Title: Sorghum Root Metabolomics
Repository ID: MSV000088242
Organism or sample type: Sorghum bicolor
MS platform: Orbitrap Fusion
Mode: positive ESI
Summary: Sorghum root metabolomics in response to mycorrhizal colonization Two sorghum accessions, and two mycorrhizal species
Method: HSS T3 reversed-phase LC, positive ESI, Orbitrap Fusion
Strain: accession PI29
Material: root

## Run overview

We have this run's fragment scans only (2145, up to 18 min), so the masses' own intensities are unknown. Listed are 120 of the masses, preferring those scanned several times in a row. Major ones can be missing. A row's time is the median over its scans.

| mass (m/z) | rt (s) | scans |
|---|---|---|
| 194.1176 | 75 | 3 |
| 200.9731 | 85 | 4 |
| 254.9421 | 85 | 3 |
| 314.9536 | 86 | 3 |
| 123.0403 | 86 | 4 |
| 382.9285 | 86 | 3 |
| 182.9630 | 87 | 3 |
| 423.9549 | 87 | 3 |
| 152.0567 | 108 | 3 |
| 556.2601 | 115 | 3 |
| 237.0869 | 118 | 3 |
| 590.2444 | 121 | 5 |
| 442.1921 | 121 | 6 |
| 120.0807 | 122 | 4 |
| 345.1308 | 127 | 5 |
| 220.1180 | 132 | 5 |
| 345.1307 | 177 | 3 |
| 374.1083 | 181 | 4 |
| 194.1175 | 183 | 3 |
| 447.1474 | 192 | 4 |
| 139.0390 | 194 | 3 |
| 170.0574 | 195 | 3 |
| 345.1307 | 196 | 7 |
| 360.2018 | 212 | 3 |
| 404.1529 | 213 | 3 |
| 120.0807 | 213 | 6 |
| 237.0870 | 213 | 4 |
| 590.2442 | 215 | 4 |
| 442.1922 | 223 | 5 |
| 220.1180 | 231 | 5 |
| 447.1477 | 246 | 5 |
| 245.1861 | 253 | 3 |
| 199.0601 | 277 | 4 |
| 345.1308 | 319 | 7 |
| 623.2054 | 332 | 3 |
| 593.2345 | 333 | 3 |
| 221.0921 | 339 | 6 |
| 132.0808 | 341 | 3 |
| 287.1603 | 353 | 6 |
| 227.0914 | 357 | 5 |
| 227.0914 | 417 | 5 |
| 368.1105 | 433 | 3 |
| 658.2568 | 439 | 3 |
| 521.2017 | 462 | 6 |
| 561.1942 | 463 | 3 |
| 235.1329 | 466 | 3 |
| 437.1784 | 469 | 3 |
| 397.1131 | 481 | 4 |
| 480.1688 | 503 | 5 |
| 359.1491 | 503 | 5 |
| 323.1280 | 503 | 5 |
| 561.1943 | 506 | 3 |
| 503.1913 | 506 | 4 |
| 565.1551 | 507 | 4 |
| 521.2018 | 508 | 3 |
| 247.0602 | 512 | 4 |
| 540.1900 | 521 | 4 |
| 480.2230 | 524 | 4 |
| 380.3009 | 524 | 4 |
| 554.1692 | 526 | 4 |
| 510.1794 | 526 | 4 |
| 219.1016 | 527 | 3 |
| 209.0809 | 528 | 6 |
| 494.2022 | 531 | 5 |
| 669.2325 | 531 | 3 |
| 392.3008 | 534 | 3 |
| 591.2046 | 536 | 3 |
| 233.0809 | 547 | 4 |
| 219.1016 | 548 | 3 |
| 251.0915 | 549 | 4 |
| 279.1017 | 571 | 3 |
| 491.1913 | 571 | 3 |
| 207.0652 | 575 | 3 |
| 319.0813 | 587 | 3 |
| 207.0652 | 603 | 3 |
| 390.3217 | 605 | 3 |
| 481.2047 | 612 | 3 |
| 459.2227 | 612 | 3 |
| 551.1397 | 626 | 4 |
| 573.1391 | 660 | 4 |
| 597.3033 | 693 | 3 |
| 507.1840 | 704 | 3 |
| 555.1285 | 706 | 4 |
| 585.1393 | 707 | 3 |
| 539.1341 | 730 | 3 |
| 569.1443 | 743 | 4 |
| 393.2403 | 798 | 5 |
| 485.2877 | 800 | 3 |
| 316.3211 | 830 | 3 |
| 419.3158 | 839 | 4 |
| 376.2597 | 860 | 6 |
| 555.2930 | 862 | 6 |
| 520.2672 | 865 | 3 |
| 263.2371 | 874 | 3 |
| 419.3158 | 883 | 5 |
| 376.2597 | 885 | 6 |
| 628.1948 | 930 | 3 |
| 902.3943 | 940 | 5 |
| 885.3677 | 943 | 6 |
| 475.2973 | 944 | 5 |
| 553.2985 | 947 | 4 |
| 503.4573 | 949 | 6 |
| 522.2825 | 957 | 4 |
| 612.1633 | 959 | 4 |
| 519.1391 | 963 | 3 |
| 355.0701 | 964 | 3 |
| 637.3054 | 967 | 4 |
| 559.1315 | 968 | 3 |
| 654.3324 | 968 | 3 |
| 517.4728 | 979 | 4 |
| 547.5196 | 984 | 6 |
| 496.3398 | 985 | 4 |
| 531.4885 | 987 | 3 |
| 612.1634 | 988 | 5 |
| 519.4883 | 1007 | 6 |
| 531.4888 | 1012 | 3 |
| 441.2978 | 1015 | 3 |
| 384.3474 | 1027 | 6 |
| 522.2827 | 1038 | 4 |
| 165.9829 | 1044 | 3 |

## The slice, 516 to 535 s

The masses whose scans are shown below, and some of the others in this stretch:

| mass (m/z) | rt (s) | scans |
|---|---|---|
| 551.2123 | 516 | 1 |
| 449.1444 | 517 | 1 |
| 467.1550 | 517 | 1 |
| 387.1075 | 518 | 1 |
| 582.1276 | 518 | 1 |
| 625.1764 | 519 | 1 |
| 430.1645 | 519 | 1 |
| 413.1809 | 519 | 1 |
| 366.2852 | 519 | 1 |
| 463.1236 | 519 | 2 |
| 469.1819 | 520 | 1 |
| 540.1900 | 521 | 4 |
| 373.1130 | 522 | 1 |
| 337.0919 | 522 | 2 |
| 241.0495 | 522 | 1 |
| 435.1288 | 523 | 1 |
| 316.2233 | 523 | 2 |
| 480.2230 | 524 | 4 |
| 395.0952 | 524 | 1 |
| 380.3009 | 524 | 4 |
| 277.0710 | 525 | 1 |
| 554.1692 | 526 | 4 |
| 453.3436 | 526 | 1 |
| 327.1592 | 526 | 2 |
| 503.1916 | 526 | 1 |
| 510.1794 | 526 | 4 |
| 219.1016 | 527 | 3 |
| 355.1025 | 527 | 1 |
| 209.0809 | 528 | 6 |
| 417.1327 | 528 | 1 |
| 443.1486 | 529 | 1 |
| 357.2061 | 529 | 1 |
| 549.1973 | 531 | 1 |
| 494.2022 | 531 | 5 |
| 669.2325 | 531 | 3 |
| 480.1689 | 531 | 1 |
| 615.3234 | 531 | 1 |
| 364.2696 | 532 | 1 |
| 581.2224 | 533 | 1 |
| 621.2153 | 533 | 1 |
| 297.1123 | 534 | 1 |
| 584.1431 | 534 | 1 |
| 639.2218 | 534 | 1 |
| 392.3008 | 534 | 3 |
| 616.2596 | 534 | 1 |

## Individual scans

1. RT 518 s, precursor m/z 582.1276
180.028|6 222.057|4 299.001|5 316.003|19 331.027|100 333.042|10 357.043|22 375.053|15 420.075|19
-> Ion C25H28NO13S+, likely [M+H]+ of C25H27NO13S; structure open.
Annotated peaks: 180.028: C8H6NO4+; 222.057: C11H12NO2S+; 316.003: C15H8O6S+•; 331.027: C16H11O6S+; 333.042: C16H13O6S+; 357.043: C18H13O6S+; 375.053: C18H15O7S+; 420.075: C19H18NO8S+

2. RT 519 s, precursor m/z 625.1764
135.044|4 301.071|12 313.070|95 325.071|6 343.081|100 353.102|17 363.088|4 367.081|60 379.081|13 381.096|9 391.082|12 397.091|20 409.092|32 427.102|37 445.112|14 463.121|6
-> Composition C28H33O16+; not identified further.
Annotated peaks: 135.044: C8H7O2+; 301.071: C16H13O6+; 313.070: C17H13O6+; 343.081: C18H15O7+; 367.081: C20H15O7+; 381.096: C21H17O7+; 397.091: C21H17O8+; 445.112: C22H21O10+; 463.121: C22H23O11+

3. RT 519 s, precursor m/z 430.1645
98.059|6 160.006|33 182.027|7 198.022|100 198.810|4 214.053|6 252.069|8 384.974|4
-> Tentative formulas, best first: C18H28N3O7S+ 0.26. Small ions: 98.059 C5H8NO+.

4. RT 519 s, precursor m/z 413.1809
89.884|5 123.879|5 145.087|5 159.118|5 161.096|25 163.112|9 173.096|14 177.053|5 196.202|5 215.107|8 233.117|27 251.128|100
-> Ion C20H29O9+, likely [M+H]+ of C20H28O9; structure open.
Annotated peaks: 161.096: C11H13O+; 163.112: C11H15O+; 173.096: C12H13O+; 233.117: C14H17O3+; 251.128: C14H19O4+

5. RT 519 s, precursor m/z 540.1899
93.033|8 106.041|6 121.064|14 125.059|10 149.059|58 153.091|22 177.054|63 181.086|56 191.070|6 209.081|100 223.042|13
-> Tentative formulas, best first: C25H34NO10S+ 0.40; C19H35NNaO15+ 0.12. Small ions: 153.091 C9H13O2+, 125.059 C7H9O2+, 121.064 C8H9O+, 93.033 C6H5O+.

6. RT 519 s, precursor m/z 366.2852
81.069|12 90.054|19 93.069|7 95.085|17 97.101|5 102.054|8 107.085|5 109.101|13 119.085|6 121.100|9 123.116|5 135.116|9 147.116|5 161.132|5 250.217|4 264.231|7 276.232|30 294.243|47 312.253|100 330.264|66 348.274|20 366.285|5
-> Composition C18H40NO6+; not identified further.
Annotated peaks: 81.069: C6H9+; 90.054: C3H8NO2+; 93.069: C7H9+; 95.085: C7H11+; 97.101: C7H13+; 102.054: C4H8NO2+; 107.085: C8H11+; 109.101: C8H13+; 119.085: C9H11+; 121.100: C9H13+; 123.116: C9H15+; 135.116: C10H15+; 147.116: C11H15+; 161.132: C12H17+; 264.231: C17H30NO+; 276.232: C18H30NO+; 294.243: C18H32NO2+; 312.253: C18H34NO3+ loss of 3 H2O; 330.264: C18H36NO4+ loss of 2 H2O; 348.274: C18H38NO5+ loss of H2O; 366.285: C18H40NO6+ (precursor)

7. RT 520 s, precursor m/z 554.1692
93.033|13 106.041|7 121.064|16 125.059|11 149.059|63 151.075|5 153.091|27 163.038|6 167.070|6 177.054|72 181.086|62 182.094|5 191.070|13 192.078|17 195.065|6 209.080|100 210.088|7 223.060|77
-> Tentative formulas, best first: C25H32NO11S+ 0.32. Small ions: 153.091 C9H13O2+, 125.059 C7H9O2+, 121.064 C8H9O+, 93.033 C6H5O+.

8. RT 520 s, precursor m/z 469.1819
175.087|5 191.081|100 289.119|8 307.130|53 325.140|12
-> Ion formula probably C21H29N2O10+.
Annotated peaks: 175.087: C10H11N2O+; 191.081: C10H11N2O2+

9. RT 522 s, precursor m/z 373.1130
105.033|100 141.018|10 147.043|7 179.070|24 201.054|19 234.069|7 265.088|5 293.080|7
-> [M+H]+ of C16H20O10; a weak lead is O=C(OCC(O)COC1OC(C(=O)O)C(O)C(O)C1O)c1ccccc1 or something close to it. Class: Organooxygen compounds.
Annotated peaks: 105.033: C7H5O+; 141.018: C6H5O4+; 147.043: C9H7O2+; 179.070: C10H11O3+; 201.054: C12H9O3+

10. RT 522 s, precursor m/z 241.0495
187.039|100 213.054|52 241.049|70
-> Ion C14H9O4+, likely [M+H]+ of C14H8O4; structure open.
Annotated peaks: 187.039: C11H7O3+ loss of C3H2O; 213.054: C13H9O3+ loss of CO; 241.049: C14H9O4+ (precursor)
Possible structures for C14H8O4 [M+H]+ (probability): 5,8-dihydroxyanthracene-1,4-dione, O=C1C=CC(=O)c2cc3c(O)ccc(O)c3cc21 (34%); 8-hydroxyanthracene-1,2,4-trione, O=C1CC(=O)c2cc3cccc(O)c3cc2C1=O (8%); none of these (58%)

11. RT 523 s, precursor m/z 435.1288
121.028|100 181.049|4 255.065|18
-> Composition C21H23O10+; not identified further.
Annotated peaks: 121.028: C7H5O2+; 181.049: C9H9O4+; 255.065: C15H11O4+

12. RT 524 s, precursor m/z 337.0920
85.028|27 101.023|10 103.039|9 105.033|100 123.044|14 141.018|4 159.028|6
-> Ion formula probably C16H17O8+.
Annotated peaks: 85.028: C4H5O2+; 101.023: C4H5O3+; 103.039: C4H7O3+; 105.033: C7H5O+; 123.044: C7H7O2+; 141.018: C6H5O4+; 159.028: C6H7O5+

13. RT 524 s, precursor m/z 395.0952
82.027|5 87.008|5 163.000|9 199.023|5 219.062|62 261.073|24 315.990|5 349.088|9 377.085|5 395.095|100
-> Comes out with scan 9, and together they fit one molecule, C16H20O10, as [M+H]+ there and [M+Na]+ here. Without that clue: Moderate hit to 6-(3-benzoyloxy-2-hydroxypropoxy)-3,4,5-trihydroxyoxane-2-carboxylic acid, O=C(OCC(O)COC1OC(C(=O)O)C(O)C(O)C1O)c1ccccc1; C16H20O10 as [M+Na]+. The formula is firmer than the structure. (Organic oxygen compounds / Organooxygen compounds).
Annotated peaks: 163.000: C6H4NaO4+; 199.023: C8H7O6+; 219.062: C10H12NaO4+; 261.073: C12H14NaO5+; 349.088: C15H18NaO8+ loss of CH2O2; 395.095: C16H20NaO10+ (precursor)

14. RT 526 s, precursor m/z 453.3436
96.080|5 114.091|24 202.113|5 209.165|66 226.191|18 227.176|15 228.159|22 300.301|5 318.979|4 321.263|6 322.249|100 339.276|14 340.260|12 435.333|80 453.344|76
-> Composition C24H45N4O4+; not identified further.
Annotated peaks: 96.080: C6H10N+; 114.091: C6H12NO+; 209.165: C12H21N2O+; 226.191: C12H24N3O+; 227.176: C12H23N2O2+; 228.159: C12H22NO3+; 300.301: C17H38N3O+; 321.263: C18H33N4O+; 322.249: C20H34O3+•; 453.344: C24H45N4O4+ (precursor)

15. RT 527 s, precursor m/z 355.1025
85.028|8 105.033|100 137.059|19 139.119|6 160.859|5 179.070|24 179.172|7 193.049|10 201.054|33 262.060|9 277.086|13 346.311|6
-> Likely O=C(OCC(O)COC1OC(C(=O)O)C(O)C(O)C1O)c1ccccc1 or a close isomer (C16H20O10, [M+H-H2O]+). Class: Organooxygen compounds.
Annotated peaks: 85.028: C4H5O2+; 105.033: C7H5O+; 137.059: C8H9O2+; 179.070: C10H11O3+; 193.049: C10H9O4+; 201.054: C12H9O3+
Possible structures for C16H20O10 [M+H-H2O]+ (probability): O=C(OCC(O)COC1OC(C(=O)O)C(O)C(O)C1O)c1ccccc1 (29%); O=C(OCC(CO)OC1OC(C(=O)O)C(O)C(O)C1O)c1ccccc1 (in silico) (4%); none of these (67%)

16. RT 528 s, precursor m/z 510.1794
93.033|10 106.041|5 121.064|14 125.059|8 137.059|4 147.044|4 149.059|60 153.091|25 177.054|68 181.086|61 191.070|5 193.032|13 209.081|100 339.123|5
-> Tentative formulas, best first: C24H32NO9S+ 0.34; C18H33NNaO14+ 0.14. Small ions: 153.091 C9H13O2+, 125.059 C7H9O2+, 121.064 C8H9O+, 93.033 C6H5O+.

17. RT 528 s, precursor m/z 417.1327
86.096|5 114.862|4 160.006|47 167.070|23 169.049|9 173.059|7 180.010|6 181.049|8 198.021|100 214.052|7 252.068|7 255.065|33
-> Tentative formulas, best first: C17H25N2O8S+ 0.35. Small ions: 169.049 C8H9O4+, 167.070 C9H11O3+.

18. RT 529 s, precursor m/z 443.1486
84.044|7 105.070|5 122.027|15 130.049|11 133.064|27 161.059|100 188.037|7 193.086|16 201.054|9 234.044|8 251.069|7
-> Ion C19H27N2O8S+, likely [M+H]+ of C19H26N2O8S; structure open. Class: Carboxylic acids and derivatives.
Annotated peaks: 84.044: C4H6NO+; 105.070: C8H9+; 122.027: C3H8NO2S+; 130.049: C5H8NO3+; 133.064: C9H9O+; 161.059: C10H9O2+; 188.037: C7H10NO3S+; 193.086: C11H13O3+
Possible structures for C19H26N2O8S [M+H]+ (probability): N-gamma-glutamyl-S-sinapyl-cysteine, COc1cc(C=CCSCC(NC(=O)CCC(N)C(=O)O)C(=O)O)cc(OC)c1O (27%); none of these (73%)

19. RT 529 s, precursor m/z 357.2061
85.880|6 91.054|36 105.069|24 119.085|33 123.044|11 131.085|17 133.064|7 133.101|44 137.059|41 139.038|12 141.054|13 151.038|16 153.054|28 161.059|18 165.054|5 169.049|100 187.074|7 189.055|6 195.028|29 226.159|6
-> Composition C22H29O4+; not identified further.
Annotated peaks: 91.054: C7H7+; 105.069: C8H9+; 119.085: C9H11+; 123.044: C7H7O2+; 131.085: C10H11+; 133.064: C9H9O+; 133.101: C10H13+; 137.059: C8H9O2+; 139.038: C7H7O3+; 141.054: C7H9O3+; 151.038: C8H7O3+; 153.054: C8H9O3+; 161.059: C10H9O2+; 165.054: C9H9O3+; 169.049: C8H9O4+; 187.074: C12H11O2+; 189.055: C11H9O3+
Possible structures for C22H28O4 [M+H]+ (probability): C=C1CCCC23OC4=C(CC2(C)C(C)CCC13C)C(=O)C(OC)=CC4=O (6%); Neodactyloquinone, C=C1CCCC2C1(C)CCC1(C)CC3=C(OC21C)C(=O)C=C(OC)C3=O (4%); C=C1CCCC2=C1C(C)CC(C)C2(C)CC1=C(O)C(=O)C=C(OC)C1=O (4%); COC1=CC(=O)C2=C(CC3(C)C(C)CCC45CC4(C)CCCC35O2)C1=O (3%); none of these (83%)

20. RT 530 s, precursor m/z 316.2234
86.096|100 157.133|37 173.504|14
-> Ion formula probably C15H30N3O4+.
Annotated peaks: 86.096: C5H12N+; 157.133: C8H17N2O+

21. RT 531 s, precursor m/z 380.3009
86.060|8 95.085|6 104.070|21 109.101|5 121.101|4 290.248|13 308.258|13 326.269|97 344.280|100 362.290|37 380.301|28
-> Ion C19H42NO6+, likely [M+H]+ of C19H41NO6; structure open.

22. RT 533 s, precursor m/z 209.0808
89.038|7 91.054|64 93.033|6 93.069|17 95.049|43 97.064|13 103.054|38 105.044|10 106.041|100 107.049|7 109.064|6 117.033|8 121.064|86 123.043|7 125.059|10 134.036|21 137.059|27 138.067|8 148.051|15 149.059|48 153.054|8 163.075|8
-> Composition C11H13O4+; not identified further.
Annotated peaks: 89.038: C7H5+; 91.054: C7H7+; 93.033: C6H5O+; 93.069: C7H9+; 95.049: C6H7O+; 97.064: C6H9O+; 103.054: C8H7+; 106.041: C7H6O+•; 107.049: C7H7O+; 109.064: C7H9O+; 117.033: C8H5O+ loss of C3H8O3; 121.064: C8H9O+ loss of C3H4O3; 123.043: C7H7O2+ loss of C4H6O2; 125.059: C7H9O2+ loss of C4H4O2; 134.036: C8H6O2+•; 137.059: C8H9O2+ loss of C3H4O2; 148.051: C9H8O2+•; 149.059: C9H9O2+ loss of C2H4O2; 153.054: C8H9O3+ loss of C3H4O; 163.075: C10H11O2+ loss of CH2O2

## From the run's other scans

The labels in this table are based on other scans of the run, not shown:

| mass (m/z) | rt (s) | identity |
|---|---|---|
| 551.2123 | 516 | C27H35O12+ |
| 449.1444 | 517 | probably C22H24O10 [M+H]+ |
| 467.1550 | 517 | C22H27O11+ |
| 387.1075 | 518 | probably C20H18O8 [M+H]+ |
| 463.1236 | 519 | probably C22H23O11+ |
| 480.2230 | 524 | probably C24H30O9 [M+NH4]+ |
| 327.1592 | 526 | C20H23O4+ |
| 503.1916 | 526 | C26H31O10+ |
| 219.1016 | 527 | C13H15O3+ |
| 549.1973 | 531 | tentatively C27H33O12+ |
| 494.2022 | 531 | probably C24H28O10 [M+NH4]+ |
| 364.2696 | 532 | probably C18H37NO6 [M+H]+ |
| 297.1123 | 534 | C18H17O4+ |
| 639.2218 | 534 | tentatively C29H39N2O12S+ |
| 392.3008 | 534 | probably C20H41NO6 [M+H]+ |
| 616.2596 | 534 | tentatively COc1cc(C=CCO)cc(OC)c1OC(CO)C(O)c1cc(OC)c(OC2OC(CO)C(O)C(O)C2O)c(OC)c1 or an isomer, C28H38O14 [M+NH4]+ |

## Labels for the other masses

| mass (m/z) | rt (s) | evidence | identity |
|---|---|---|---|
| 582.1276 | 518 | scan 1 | probably C25H27NO13S [M+H]+ |
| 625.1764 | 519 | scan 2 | C28H33O16+ |
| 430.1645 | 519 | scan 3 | unknown |
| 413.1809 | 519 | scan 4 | probably C20H28O9 [M+H]+ |
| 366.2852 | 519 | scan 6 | C18H40NO6+ |
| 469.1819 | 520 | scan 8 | tentatively C21H29N2O10+ |
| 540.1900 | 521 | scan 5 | unknown |
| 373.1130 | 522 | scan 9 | tentatively O=C(OCC(O)COC1OC(C(=O)O)C(O)C(O)C1O)c1ccccc1 or an isomer, C16H20O10 [M+H]+ |
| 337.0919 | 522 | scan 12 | tentatively C16H17O8+ |
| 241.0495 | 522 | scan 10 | probably C14H8O4 [M+H]+ |
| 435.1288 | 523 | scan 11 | C21H23O10+ |
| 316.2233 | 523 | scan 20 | tentatively C15H30N3O4+ |
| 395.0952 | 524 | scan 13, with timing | tentatively 6-(3-benzoyloxy-2-hydroxypropoxy)-3,4,5-trihydroxyoxane-2-carboxylic acid or an isomer, C16H20O10 [M+Na]+, though it may just be [M+Na]+ of the molecule that gives 373.1130 (tentatively O=C(OCC(O)COC1OC(C(=O)O)C(O)C(O)C1O)c1ccccc1 or an isomer) |
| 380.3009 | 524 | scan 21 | probably C19H41NO6 [M+H]+ |
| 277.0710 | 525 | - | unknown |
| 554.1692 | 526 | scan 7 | unknown |
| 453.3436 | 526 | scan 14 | C24H45N4O4+ |
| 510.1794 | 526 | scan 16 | unknown |
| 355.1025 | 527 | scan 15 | likely O=C(OCC(O)COC1OC(C(=O)O)C(O)C(O)C1O)c1ccccc1 or an isomer, C16H20O10 [M+H-H2O]+ |
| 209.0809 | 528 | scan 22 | C11H13O4+ |
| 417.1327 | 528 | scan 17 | unknown |
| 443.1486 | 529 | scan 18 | probably C19H26N2O8S [M+H]+ |
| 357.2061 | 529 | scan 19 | C22H29O4+ |
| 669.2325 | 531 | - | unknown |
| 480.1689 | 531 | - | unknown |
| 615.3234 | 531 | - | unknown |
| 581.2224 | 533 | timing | probably [M+H-H2O]+ of the molecule that gives 616.2596 (C28H38O14) |
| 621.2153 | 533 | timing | probably [M+Na]+ of the molecule that gives 616.2596 (C28H38O14) |
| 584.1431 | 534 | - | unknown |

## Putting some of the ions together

- At 534 s, 3 masses probably come from one molecule, tentatively COc1cc(C=CCO)cc(OC)c1OC(CO)C(O)c1cc(OC)c(OC2OC(CO)C(O)C(O)C2O)c(OC)c1 or an isomer (C28H38O14): 616.2596 [M+NH4]+, 621.2153 [M+Na]+ and 581.2224 [M+H-H2O]+.